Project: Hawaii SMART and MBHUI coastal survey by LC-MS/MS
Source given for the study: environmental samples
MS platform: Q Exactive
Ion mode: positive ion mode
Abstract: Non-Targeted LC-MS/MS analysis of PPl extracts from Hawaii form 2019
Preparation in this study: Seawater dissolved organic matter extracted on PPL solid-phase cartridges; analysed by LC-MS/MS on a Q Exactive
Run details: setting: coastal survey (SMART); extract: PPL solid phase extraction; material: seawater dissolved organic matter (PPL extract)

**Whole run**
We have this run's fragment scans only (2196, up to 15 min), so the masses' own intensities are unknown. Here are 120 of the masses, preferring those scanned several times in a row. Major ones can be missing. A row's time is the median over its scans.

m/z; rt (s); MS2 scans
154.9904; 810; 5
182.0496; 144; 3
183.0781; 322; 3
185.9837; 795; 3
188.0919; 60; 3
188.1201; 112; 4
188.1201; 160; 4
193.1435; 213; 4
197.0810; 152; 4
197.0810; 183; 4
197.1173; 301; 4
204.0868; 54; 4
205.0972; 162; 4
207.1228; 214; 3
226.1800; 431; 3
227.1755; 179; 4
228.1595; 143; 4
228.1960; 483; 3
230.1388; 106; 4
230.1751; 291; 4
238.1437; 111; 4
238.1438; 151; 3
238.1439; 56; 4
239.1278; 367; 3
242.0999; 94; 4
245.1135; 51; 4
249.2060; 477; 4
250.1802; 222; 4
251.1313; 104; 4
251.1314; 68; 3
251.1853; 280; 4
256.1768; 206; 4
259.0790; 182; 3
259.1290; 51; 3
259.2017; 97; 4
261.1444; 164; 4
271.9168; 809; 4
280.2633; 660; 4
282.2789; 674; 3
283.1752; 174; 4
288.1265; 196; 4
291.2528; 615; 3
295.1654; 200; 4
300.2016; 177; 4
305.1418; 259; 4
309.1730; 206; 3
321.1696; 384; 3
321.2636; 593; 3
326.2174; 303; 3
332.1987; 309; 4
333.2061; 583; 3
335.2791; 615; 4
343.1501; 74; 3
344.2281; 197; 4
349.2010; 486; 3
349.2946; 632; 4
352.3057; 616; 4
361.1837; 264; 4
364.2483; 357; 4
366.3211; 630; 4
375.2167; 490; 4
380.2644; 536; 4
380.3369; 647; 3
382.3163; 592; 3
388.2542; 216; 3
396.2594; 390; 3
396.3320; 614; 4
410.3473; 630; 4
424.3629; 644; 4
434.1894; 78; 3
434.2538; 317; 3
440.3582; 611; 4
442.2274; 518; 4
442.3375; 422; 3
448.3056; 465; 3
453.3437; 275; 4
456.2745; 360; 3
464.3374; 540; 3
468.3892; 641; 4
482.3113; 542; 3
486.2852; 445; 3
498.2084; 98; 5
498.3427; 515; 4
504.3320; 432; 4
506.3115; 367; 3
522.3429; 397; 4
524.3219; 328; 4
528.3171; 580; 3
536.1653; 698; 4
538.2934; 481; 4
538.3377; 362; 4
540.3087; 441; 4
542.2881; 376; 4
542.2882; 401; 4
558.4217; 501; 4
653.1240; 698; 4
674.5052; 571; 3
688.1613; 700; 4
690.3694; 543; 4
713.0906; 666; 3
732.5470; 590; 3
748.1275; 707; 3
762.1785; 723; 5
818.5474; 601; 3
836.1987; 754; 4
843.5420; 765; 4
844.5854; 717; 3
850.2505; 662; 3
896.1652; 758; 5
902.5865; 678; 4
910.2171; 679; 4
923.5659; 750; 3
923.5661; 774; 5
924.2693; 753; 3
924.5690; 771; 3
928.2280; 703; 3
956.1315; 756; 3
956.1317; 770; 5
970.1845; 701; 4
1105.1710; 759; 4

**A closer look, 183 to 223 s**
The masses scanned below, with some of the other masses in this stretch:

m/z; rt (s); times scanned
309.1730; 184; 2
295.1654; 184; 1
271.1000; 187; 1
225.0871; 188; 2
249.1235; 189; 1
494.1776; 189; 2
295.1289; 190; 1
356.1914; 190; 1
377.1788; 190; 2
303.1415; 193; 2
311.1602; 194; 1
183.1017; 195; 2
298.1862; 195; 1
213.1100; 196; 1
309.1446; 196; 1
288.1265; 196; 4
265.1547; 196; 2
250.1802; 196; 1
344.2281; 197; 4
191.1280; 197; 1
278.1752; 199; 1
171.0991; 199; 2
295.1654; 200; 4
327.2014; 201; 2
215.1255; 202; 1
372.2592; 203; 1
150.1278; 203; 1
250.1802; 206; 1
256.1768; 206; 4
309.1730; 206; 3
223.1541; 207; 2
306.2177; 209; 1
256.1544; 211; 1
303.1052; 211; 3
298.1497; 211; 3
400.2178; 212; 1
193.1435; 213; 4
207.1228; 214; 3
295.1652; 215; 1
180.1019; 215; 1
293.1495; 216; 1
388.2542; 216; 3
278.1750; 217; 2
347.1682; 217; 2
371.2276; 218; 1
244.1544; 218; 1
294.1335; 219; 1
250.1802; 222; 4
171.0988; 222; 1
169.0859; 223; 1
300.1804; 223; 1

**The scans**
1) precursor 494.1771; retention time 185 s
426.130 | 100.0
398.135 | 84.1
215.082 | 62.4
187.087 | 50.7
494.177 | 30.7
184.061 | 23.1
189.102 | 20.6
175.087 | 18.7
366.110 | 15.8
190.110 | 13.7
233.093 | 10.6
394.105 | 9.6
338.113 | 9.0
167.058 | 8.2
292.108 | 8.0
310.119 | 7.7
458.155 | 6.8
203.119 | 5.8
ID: Probably not a sample metabolite as such: calcium adduct ion, CaC18H34N2O11+. Estimated probability 0.54.

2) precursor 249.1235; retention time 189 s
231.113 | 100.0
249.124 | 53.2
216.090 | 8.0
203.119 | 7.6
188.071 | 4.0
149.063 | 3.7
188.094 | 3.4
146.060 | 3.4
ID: Likely formula C13H16N2O3 ([M+H]+, ion C13H17N2O3+). Estimated probability 0.72.
Peak assignments: m/z 188.071 C11H10NO2+ (loss of C2H7NO) | m/z 203.119 C12H15N2O+ (loss of CH2O2) | m/z 231.113 C13H15N2O2+ (loss of H2O) | m/z 249.124 C13H17N2O3+ precursor
Possible structures for C13H16N2O3 [M+H]+ (probability): CC1=C(N2CC2)C(=O)C(CCO)=C(N2CC2)C1=O, p=0.07 | Cc1c(CO)c2c(n1C)C(=O)C=C(N(C)C)C2=O, p=0.07 | other, p=0.86

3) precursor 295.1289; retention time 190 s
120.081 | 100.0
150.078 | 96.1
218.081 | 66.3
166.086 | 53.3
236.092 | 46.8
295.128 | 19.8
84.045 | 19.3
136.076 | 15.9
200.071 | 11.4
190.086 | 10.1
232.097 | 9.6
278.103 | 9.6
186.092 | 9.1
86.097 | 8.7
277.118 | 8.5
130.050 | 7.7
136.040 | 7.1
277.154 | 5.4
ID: Likely Glutamylphenylalanine, NC(CCC(=O)NC(Cc1ccccc1)C(=O)O)C(=O)O (C14H18N2O5, [M+H]+). Estimated probability 0.75. Class: Carboxylic acids and derivatives.
Peak assignments: m/z 84.045 C4H6NO+ | m/z 86.097 C5H12N+ | m/z 120.081 C8H10N+ phenylalanine immonium | m/z 130.050 C5H8NO3+ | m/z 136.040 C7H6NO2+ | m/z 136.076 C8H10NO+ | m/z 166.086 C9H12NO2+ | m/z 186.092 C12H12NO+ | m/z 190.086 C11H12NO2+ | m/z 200.071 C12H10NO2+ | m/z 218.081 C12H12NO3+ (loss of C2H7NO2) | m/z 232.097 C13H14NO3+ (loss of CH5NO2) | m/z 236.092 C12H14NO4+ (loss of C2H5NO) | m/z 278.103 C14H16NO5+ (loss of NH3) | m/z 295.128 C14H19N2O5+ precursor
Possible structures for C14H18N2O5 [M+H]+ (probability): Glutamylphenylalanine, NC(CCC(=O)NC(Cc1ccccc1)C(=O)O)C(=O)O, p=0.75 | other, p=0.25

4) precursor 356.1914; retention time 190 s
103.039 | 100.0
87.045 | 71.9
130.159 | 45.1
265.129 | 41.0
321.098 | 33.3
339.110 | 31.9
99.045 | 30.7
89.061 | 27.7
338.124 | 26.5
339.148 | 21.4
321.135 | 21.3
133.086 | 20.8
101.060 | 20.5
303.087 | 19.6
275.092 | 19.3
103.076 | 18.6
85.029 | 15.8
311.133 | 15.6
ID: Ion formula probably C14H30NO9+. Estimated probability 0.82.
Peak assignments: m/z 85.029 C4H5O2+ | m/z 87.045 C4H7O2+ | m/z 89.061 C4H9O2+ | m/z 99.045 C5H7O2+ | m/z 101.060 C5H9O2+ | m/z 103.039 C4H7O3+ | m/z 103.076 C5H11O2+ | m/z 133.086 C6H13O3+ | m/z 265.129 C11H21O7+ (loss of C3H9NO2) | m/z 311.133 C12H23O9+ (loss of C2H7N)

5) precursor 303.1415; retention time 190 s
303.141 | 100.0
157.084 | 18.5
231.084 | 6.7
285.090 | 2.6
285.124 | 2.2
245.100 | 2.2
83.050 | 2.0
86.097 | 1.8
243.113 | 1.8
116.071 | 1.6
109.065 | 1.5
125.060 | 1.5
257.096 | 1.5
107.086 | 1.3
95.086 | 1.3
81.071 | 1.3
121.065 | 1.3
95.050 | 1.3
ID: Likely formula C12H24O7 ([M+Na]+, ion C12H24NaO7+). Estimated probability 0.75.
Peak assignments: m/z 81.071 C6H9+ | m/z 83.050 C5H7O+ | m/z 95.050 C6H7O+ | m/z 95.086 C7H11+ | m/z 107.086 C8H11+ | m/z 109.065 C7H9O+ | m/z 121.065 C8H9O+ | m/z 125.060 C7H9O2+ | m/z 157.084 C6H14NaO3+ | m/z 231.084 C8H16NaO6+ (loss of C4H8O) | m/z 245.100 C9H18NaO6+ (loss of C3H6O) | m/z 303.141 C12H24NaO7+ precursor

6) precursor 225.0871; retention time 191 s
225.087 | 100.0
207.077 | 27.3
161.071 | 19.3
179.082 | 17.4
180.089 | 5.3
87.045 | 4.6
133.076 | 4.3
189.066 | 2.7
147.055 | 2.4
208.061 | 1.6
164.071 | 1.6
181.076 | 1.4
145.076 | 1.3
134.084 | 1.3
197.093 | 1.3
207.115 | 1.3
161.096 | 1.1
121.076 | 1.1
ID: Likely formula C10H12N2O4 ([M+H]+, ion C10H13N2O4+). Estimated probability 0.91.
Peak assignments: m/z 87.045 C4H7O2+ | m/z 121.076 C7H9N2+ | m/z 133.076 C8H9N2+ (loss of C2H4O4) | m/z 145.076 C9H9N2+ (loss of CH4O4) | m/z 147.055 C8H7N2O+ (loss of C2H6O3) | m/z 161.071 C9H9N2O+ (loss of CH2O2 + H2O) | m/z 164.071 C9H10NO2+ (loss of CH3NO2) | m/z 179.082 C9H11N2O2+ (loss of CH2O2) | m/z 180.089 C9H12N2O2+• | m/z 189.066 C10H9N2O2+ (loss of 2 H2O) | m/z 197.093 C9H13N2O3+ (loss of CO) | m/z 207.077 C10H11N2O3+ (loss of H2O) | m/z 208.061 C10H10NO4+ (loss of NH3) | m/z 225.087 C10H13N2O4+ precursor
Possible structures for C10H12N2O4 [M+H]+ (probability): 3-[5-(2-carboxyethyl)pyrazin-2-yl]propanoic acid, O=C(O)CCc1cnc(CCC(=O)O)cn1, p=0.23 | other, p=0.77

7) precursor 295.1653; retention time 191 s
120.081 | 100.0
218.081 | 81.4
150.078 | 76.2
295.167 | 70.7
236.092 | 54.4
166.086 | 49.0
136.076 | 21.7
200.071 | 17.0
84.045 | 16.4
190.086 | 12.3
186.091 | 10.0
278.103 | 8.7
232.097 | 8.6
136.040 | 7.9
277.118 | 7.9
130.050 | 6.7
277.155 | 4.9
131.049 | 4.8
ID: Ion formula probably C15H23N2O4+. Estimated probability 0.65.
Peak assignments: m/z 84.045 C4H6NO+ | m/z 120.081 C8H10N+ | m/z 130.050 C5H8NO3+ | m/z 131.049 C9H7O+ | m/z 136.040 C7H6NO2+ | m/z 136.076 C8H10NO+ | m/z 166.086 C9H12NO2+ | m/z 186.091 C12H12NO+ | m/z 190.086 C11H12NO2+ | m/z 200.071 C12H10NO2+ | m/z 218.081 C12H12NO3+ | m/z 232.097 C13H14NO3+ | m/z 236.092 C12H14NO4+ (loss of C3H9N) | m/z 277.155 C15H21N2O3+ (loss of H2O) | m/z 295.167 C15H23N2O4+ precursor

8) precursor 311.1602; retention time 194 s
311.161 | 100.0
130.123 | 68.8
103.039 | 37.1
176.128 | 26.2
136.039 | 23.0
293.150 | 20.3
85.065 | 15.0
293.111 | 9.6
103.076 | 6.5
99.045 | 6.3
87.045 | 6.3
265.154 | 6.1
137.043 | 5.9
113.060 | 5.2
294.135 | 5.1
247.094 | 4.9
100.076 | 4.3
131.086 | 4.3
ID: Ion formula C15H23N2O5+; adduct and structure open. Estimated probability 0.95.
Peak assignments: m/z 85.065 C5H9O+ | m/z 87.045 C4H7O2+ | m/z 99.045 C5H7O2+ | m/z 100.076 C5H10NO+ | m/z 103.039 C4H7O3+ | m/z 103.076 C5H11O2+ | m/z 113.060 C6H9O2+ | m/z 130.123 C7H16NO+ | m/z 131.086 C10H11+ | m/z 136.039 C7H6NO2+ | m/z 176.128 C8H18NO3+ | m/z 265.154 C14H21N2O3+ (loss of CH2O2) | m/z 293.150 C15H21N2O4+ (loss of H2O) | m/z 294.135 C15H20NO5+ (loss of NH3) | m/z 311.161 C15H23N2O5+ precursor

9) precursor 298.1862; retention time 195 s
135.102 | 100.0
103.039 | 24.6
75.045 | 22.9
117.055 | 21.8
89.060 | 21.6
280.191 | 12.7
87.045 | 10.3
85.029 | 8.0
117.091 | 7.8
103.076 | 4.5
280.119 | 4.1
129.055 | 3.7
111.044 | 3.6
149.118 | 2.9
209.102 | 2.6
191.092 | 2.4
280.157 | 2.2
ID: Comes out with scan 5, and together they fit one molecule, C12H24O7, as [M+Na]+ there and [M+NH4]+ here. The ion is then C12H28NO7+.
Peak assignments: m/z 75.045 C3H7O2+ | m/z 85.029 C4H5O2+ | m/z 87.045 C4H7O2+ | m/z 89.060 C4H9O2+ | m/z 103.039 C4H7O3+ | m/z 103.076 C5H11O2+ | m/z 117.055 C5H9O3+ | m/z 117.091 C6H13O2+ | m/z 135.102 C6H15O3+

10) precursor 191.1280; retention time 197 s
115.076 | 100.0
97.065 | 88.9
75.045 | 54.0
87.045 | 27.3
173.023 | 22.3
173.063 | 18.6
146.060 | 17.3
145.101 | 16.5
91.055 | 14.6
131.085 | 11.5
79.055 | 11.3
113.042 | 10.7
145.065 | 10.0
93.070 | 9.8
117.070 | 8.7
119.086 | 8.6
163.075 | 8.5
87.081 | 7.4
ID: Ion formula C9H19O4+; adduct and structure open. Estimated probability 1.00.
Peak assignments: m/z 75.045 C3H7O2+ | m/z 79.055 C6H7+ | m/z 87.045 C4H7O2+ | m/z 87.081 C5H11O+ | m/z 91.055 C7H7+ | m/z 93.070 C7H9+ | m/z 97.065 C6H9O+ | m/z 115.076 C6H11O2+ (loss of C3H8O2) | m/z 119.086 C9H11+

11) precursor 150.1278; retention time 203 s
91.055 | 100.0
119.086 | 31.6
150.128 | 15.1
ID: Ion formula C10H16N+; adduct and structure open. Estimated probability 1.00. Class: Benzene and substituted derivatives.
Peak assignments: m/z 91.055 C7H7+ (loss of C3H9N) | m/z 119.086 C9H11+ (loss of CH5N) | m/z 150.128 C10H16N+ precursor

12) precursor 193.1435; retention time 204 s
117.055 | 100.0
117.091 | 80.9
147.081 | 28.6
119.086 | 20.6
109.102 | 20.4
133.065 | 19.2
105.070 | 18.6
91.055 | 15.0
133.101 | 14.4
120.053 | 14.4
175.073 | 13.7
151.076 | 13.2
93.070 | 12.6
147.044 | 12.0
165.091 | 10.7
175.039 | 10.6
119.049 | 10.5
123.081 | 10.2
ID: Likely formula C9H20O4 ([M+H]+, ion C9H21O4+).

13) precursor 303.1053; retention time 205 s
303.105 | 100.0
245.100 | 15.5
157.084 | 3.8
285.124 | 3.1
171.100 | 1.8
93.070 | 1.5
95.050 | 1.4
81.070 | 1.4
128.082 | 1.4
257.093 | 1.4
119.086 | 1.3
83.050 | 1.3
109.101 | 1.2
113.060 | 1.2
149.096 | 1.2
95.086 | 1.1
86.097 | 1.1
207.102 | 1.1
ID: Ion formula probably C11H20NaO8+. Estimated probability 0.65.
Peak assignments: m/z 81.070 C6H9+ | m/z 83.050 C5H7O+ | m/z 93.070 C7H9+ | m/z 95.050 C6H7O+ | m/z 95.086 C7H11+ | m/z 109.101 C8H13+ | m/z 113.060 C6H9O2+ | m/z 119.086 C9H11+ | m/z 149.096 C10H13O+ | m/z 157.084 C6H14NaO3+ | m/z 171.100 C7H16NaO3+ | m/z 245.100 C9H18NaO6+ (loss of C2H2O2) | m/z 303.105 C11H20NaO8+ precursor

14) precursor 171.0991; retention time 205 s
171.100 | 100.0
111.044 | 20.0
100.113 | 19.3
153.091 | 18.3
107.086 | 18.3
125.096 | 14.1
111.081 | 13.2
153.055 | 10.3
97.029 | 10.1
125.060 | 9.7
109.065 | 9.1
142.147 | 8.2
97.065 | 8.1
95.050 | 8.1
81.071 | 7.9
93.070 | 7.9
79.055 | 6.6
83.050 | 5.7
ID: Small ions: 125.060 C7H9O2+, 111.044 C6H7O2+, 97.065 C6H9O+, 97.029 C5H5O2+, 95.050 C6H7O+.

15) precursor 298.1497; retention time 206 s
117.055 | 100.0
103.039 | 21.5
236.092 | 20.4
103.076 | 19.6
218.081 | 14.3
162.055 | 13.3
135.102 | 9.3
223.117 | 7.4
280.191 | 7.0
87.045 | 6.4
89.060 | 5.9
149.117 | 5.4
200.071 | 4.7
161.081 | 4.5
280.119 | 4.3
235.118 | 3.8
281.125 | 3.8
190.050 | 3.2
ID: Tentatively COC(=O)COCCOCCOCCOCC(=O)O (C11H20O8, [M+NH4]+). Estimated probability 0.53. Class: Carboxylic acids and derivatives.
Peak assignments: m/z 87.045 C4H7O2+ | m/z 89.060 C4H9O2+ | m/z 103.039 C4H7O3+ | m/z 103.076 C5H11O2+ | m/z 117.055 C5H9O3+ | m/z 135.102 C6H15O3+ | m/z 149.117 C7H17O3+ | m/z 161.081 C7H13O4+ | m/z 162.055 C9H8NO2+ | m/z 223.117 C9H19O6+ (loss of C2H5NO2)
Possible structures for C11H20O8 [M+NH4]+ (probability): COC(=O)COCCOCCOCCOCC(=O)O, p=0.53 | other, p=0.47

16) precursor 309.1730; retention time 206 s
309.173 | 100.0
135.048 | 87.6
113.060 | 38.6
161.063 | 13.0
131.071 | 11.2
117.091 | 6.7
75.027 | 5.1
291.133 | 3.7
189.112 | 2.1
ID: Ion formula probably C14H29O5S+. Estimated probability 0.59.
Peak assignments: m/z 75.027 C3H7S+ | m/z 113.060 C6H9O2+ | m/z 117.091 C6H13O2+ | m/z 131.071 C6H11O3+ | m/z 135.048 C5H11O2S+ | m/z 161.063 C7H13O2S+ | m/z 309.173 C14H29O5S+ precursor

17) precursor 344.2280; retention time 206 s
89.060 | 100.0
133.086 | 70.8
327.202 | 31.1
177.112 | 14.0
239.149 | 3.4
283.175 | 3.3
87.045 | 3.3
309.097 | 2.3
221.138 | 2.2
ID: [M+NH4]+ of C14H30O8: heptaethylene glycol, OCCOCCOCCOCCOCCOCCOCCO. Estimated probability 0.96. Class: Organooxygen compounds.
Peak assignments: m/z 89.060 C4H9O2+ | m/z 133.086 C6H13O3+ | m/z 177.112 C8H17O4+ | m/z 327.202 C14H31O8+ (loss of NH3)
Possible structures for C14H30O8 [M+NH4]+ (probability): heptaethylene glycol, OCCOCCOCCOCCOCCOCCOCCO, p=0.96 | other, p=0.04

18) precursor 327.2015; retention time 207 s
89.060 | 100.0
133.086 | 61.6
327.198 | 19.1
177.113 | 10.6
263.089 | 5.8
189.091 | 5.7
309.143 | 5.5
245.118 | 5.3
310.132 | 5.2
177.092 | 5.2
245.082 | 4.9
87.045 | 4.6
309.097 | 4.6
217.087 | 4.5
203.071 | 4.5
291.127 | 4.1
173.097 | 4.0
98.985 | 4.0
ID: Appears at about the same time as scan 17, and the two masses fit one molecule, C14H30O8, as [M+NH4]+ there and [M+H]+ here. Tentatively heptaethylene glycol, OCCOCCOCCOCCOCCOCCOCCO or a related isomer (C14H30O8, [M+H]+). Estimated probability 0.68.
Peak assignments: m/z 87.045 C4H7O2+ | m/z 89.060 C4H9O2+ | m/z 133.086 C6H13O3+ | m/z 173.097 C12H13O+ | m/z 177.092 C11H13O2+ | m/z 177.113 C8H17O4+ | m/z 327.198 C14H31O8+ precursor
Possible structures for C14H30O8 [M+H]+ (probability): heptaethylene glycol, OCCOCCOCCOCCOCCOCCOCCO, p=0.14 | other, p=0.86

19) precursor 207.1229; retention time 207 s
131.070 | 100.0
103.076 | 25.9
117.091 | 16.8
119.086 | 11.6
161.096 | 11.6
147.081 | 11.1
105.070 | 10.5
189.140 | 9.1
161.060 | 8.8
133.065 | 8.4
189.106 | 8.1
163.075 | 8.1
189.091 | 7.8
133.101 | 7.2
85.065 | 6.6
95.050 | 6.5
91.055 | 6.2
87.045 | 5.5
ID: Ion formula probably C9H19O5+. Estimated probability 0.79.
Peak assignments: m/z 85.065 C5H9O+ | m/z 87.045 C4H7O2+ | m/z 91.055 C7H7+ | m/z 95.050 C6H7O+ | m/z 103.076 C5H11O2+ | m/z 105.070 C8H9+ | m/z 117.091 C6H13O2+ (loss of C3H6O3) | m/z 131.070 C6H11O3+ (loss of C3H8O2)
Possible structures for C9H18O5 [M+H]+ (probability): 2-(2-hydroxypropoxy)propyl 2-hydroxypropanoate, CC(O)COC(C)COC(=O)C(C)O, p=0.13 | CC(O)COCC(C)OC(=O)C(C)O (in silico), p=0.05 | other, p=0.82

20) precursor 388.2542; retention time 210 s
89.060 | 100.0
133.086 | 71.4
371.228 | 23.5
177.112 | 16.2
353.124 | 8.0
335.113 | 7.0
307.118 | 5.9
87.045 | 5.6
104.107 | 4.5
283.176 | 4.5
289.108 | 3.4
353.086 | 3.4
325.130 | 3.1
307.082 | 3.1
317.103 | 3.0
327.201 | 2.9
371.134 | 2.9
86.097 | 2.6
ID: [M+NH4]+ of C16H34O9; probably Octaethylene glycol, OCCOCCOCCOCCOCCOCCOCCOCCO or a near isomer. Estimated probability 0.85. Class: Organooxygen compounds.
Peak assignments: m/z 87.045 C4H7O2+ | m/z 89.060 C4H9O2+ | m/z 133.086 C6H13O3+ | m/z 177.112 C8H17O4+ | m/z 283.176 C12H27O7+ | m/z 371.228 C16H35O9+ (loss of NH3)
Possible structures for C16H34O9 [M+NH4]+ (probability): Octaethylene glycol, OCCOCCOCCOCCOCCOCCOCCOCCO, p=0.48 | other, p=0.52

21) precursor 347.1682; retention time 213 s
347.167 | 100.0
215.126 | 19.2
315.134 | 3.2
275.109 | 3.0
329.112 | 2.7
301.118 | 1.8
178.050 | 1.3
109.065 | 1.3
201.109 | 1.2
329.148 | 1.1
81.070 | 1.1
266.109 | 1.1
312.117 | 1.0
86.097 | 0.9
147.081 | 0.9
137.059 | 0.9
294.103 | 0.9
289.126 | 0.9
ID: Neutral losses: C5H8O4 to 215.126. Small ions: 109.065 C7H9O+, 81.070 C6H9+.

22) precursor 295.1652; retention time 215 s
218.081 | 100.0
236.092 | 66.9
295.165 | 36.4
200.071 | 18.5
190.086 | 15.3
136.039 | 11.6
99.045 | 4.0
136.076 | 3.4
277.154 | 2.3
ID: Ion formula C15H23N2O4+; adduct and structure open. Estimated probability 0.99.
Peak assignments: m/z 136.039 C7H6NO2+ | m/z 190.086 C11H12NO2+ | m/z 200.071 C12H10NO2+ | m/z 218.081 C12H12NO3+ | m/z 236.092 C12H14NO4+ (loss of C3H9N) | m/z 295.165 C15H23N2O4+ precursor

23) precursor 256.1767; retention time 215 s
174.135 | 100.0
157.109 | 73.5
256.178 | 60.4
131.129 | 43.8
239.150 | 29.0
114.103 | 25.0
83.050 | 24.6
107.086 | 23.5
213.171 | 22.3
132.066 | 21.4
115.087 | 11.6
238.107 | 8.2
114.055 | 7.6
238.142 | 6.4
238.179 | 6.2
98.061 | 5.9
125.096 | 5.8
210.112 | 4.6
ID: Likely formula C11H21N5O2 ([M+H]+, ion C11H22N5O2+). Estimated probability 0.88.
Peak assignments: m/z 83.050 C5H7O+ | m/z 98.061 C5H8NO+ | m/z 107.086 C8H11+ | m/z 114.055 C5H8NO2+ | m/z 114.103 C5H12N3+ | m/z 115.087 C5H11N2O+ | m/z 125.096 C8H13O+ | m/z 131.129 C5H15N4+ | m/z 157.109 C6H13N4O+ (loss of C5H9NO) | m/z 174.135 C6H16N5O+ (loss of C5H6O) | m/z 213.171 C10H21N4O+ (loss of HNCO) | m/z 239.150 C11H19N4O2+ (loss of NH3) | m/z 256.178 C11H22N5O2+ precursor
Possible structures for C11H21N5O2 [M+H]+ (probability): CC(C)=CC(=O)NC(=N)NCCCCNC(N)=O (in silico), p=0.19 | other, p=0.81

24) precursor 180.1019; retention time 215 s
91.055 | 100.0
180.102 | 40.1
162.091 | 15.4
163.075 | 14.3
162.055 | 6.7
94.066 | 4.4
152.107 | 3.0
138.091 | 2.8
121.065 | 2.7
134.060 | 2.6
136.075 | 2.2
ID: Likely formula C10H13NO2 ([M+H]+, ion C10H14NO2+). Estimated probability 0.98.
Peak assignments: m/z 91.055 C7H7+ (loss of C3H7NO2) | m/z 94.066 C6H8N+ (loss of C4H6O2) | m/z 162.091 C10H12NO+ (loss of H2O) | m/z 163.075 C10H11O2+ (loss of NH3) | m/z 180.102 C10H14NO2+ precursor
Possible structures for C10H13NO2 [M+H]+ (probability): 2-(benzylamino)propanoic acid, CC(NCc1ccccc1)C(=O)O, p=0.34 | other, p=0.66

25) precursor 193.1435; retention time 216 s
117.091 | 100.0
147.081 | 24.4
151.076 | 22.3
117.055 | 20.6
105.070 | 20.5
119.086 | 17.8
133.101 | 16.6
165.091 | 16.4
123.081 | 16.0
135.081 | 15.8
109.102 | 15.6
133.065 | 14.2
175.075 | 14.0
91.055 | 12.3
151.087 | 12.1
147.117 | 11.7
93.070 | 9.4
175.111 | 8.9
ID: Likely formula C9H20O4 ([M+H]+, ion C9H21O4+).

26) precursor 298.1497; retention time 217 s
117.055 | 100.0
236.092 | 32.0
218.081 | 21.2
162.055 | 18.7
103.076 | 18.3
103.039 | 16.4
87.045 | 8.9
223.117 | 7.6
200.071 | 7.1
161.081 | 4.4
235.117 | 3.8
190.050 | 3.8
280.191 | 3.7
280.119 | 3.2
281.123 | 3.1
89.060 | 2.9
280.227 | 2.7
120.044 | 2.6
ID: Tentatively COC(=O)COCCOCCOCCOCC(=O)O (C11H20O8, [M+NH4]+). Estimated probability 0.53. Class: Carboxylic acids and derivatives.
Peak assignments: m/z 87.045 C4H7O2+ | m/z 103.039 C4H7O3+ | m/z 103.076 C5H11O2+ | m/z 117.055 C5H9O3+ | m/z 161.081 C7H13O4+ | m/z 162.055 C9H8NO2+ | m/z 223.117 C9H19O6+ (loss of C2H5NO2)
Possible structures for C11H20O8 [M+NH4]+ (probability): COC(=O)COCCOCCOCCOCC(=O)O, p=0.53 | other, p=0.47

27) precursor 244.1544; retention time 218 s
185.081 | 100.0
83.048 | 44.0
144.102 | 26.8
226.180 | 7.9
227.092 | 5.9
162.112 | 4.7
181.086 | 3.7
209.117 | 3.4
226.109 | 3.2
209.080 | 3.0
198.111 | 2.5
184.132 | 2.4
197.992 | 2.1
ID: Neutral losses: C3H9N to 185.081. Small ions: 144.102 C7H14NO2+.

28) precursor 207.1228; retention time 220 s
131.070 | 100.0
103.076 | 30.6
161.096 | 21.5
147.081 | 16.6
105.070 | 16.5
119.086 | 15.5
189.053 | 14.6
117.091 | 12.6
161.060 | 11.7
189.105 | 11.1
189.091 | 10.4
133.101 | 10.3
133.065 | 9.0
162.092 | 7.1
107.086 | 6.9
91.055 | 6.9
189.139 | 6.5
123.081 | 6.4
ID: Ion formula probably C9H19O5+. Estimated probability 0.79.
Peak assignments: m/z 91.055 C7H7+ | m/z 103.076 C5H11O2+ | m/z 105.070 C8H9+ | m/z 107.086 C8H11+ | m/z 117.091 C6H13O2+ (loss of C3H6O3) | m/z 123.081 C8H11O+ | m/z 131.070 C6H11O3+ (loss of C3H8O2)
Possible structures for C9H18O5 [M+H]+ (probability): 2-(2-hydroxypropoxy)propyl 2-hydroxypropanoate, CC(O)COC(C)COC(=O)C(C)O, p=0.13 | CC(O)COCC(C)OC(=O)C(C)O (in silico), p=0.05 | other, p=0.82

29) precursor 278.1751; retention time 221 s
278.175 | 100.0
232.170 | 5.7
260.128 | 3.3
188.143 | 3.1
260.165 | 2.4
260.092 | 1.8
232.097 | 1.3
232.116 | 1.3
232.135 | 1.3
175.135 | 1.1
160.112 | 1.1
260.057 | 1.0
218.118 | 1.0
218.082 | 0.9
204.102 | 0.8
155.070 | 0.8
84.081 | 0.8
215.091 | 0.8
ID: Likely formula C16H23NO3 ([M+H]+, ion C16H24NO3+). A better scan would help confirm this. Estimated probability 0.72.
Peak assignments: m/z 84.081 C5H10N+ | m/z 155.070 C8H11O3+ | m/z 160.112 C11H14N+ | m/z 175.135 C12H17N+• | m/z 188.143 C13H18N+ (loss of C3H6O3) | m/z 204.102 C12H14NO2+ (loss of C4H10O) | m/z 218.118 C13H16NO2+ (loss of C3H8O) | m/z 232.135 C14H18NO2+ (loss of C2H6O) | m/z 232.170 C15H22NO+ (loss of CH2O2) | m/z 260.165 C16H22NO2+ (loss of H2O) | m/z 278.175 C16H24NO3+ precursor
Possible structures for C16H23NO3 [M+H]+ (probability): Grandisine A, CC1CC(=O)C2=C(O1)C1C(CCN3CCCC13)OC2C, p=0.16 | CC1CC2=C(C(=O)C3C(CCN4CCCC34)O2)C(C)O1, p=0.07 | other, p=0.77

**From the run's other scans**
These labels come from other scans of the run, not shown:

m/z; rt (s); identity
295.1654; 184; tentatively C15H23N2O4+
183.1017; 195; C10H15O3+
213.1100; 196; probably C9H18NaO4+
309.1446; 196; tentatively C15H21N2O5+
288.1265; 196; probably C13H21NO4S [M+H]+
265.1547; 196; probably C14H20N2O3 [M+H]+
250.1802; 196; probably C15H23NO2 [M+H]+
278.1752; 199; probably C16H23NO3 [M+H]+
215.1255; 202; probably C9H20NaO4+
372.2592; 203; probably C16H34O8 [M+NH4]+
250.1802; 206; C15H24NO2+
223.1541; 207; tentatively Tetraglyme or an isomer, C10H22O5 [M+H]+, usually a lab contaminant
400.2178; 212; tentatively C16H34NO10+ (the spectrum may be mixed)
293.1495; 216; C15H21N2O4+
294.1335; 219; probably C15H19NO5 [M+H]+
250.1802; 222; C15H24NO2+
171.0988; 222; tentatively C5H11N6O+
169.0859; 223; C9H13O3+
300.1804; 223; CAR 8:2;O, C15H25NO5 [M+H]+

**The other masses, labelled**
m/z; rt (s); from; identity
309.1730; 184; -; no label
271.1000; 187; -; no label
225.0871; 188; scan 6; probably C10H12N2O4 [M+H]+
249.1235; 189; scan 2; probably C13H16N2O3 [M+H]+
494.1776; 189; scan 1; probably a calcium adduct ion
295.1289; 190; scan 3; likely Glutamylphenylalanine, C14H18N2O5 [M+H]+
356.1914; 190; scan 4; tentatively C14H30NO9+
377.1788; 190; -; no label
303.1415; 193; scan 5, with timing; probably [M+Na]+ of the molecule that gives 298.1862 (C12H24O7)
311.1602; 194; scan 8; C15H23N2O5+
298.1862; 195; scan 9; probably C12H24O7 [M+NH4]+
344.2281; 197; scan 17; heptaethylene glycol, C14H30O8 [M+NH4]+, usually a lab contaminant
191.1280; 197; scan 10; C9H19O4+
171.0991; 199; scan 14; no label
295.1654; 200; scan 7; tentatively C15H23N2O4+
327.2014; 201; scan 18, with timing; probably [M+H]+ of the molecule that gives 344.2281 (heptaethylene glycol), usually a lab contaminant
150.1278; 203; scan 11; C10H16N+
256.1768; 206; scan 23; probably C11H21N5O2 [M+H]+
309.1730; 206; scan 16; tentatively C14H29O5S+
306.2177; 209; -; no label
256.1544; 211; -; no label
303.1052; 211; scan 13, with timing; probably [M+Na]+ of the molecule that gives 298.1497 (tentatively COC(=O)COCCOCCOCCOCC(=O)O), usually a lab contaminant
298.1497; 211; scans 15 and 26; tentatively COC(=O)COCCOCCOCCOCC(=O)O, C11H20O8 [M+NH4]+, usually a lab contaminant
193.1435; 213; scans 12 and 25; probably C9H20O4 [M+H]+
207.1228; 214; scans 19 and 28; tentatively C9H19O5+
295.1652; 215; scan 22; C15H23N2O4+
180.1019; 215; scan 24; probably C10H13NO2 [M+H]+
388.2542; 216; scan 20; likely Octaethylene glycol or an isomer, C16H34O9 [M+NH4]+, usually a lab contaminant
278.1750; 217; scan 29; probably C16H23NO3 [M+H]+
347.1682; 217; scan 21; no label
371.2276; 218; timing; probably [M+H]+ of the molecule that gives 388.2542 (likely Octaethylene glycol or an isomer), usually a lab contaminant
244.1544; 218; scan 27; no label

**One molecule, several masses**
- At 195 s, 2 masses probably come from one molecule, C12H24O7: 298.1862 [M+NH4]+ and 303.1415 [M+Na]+.
- At 197 s, 2 masses probably come from one molecule, heptaethylene glycol (C14H30O8), usually a lab contaminant: 344.2281 [M+NH4]+ and 327.2014 [M+H]+.
- At 211 s, 2 masses probably come from one molecule, tentatively COC(=O)COCCOCCOCCOCC(=O)O (C11H20O8), usually a lab contaminant: 298.1497 [M+NH4]+ and 303.1052 [M+Na]+.
- At 216 s, 2 masses probably come from one molecule, likely Octaethylene glycol or an isomer (C16H34O9), usually a lab contaminant: 388.2542 [M+NH4]+ and 371.2276 [M+H]+.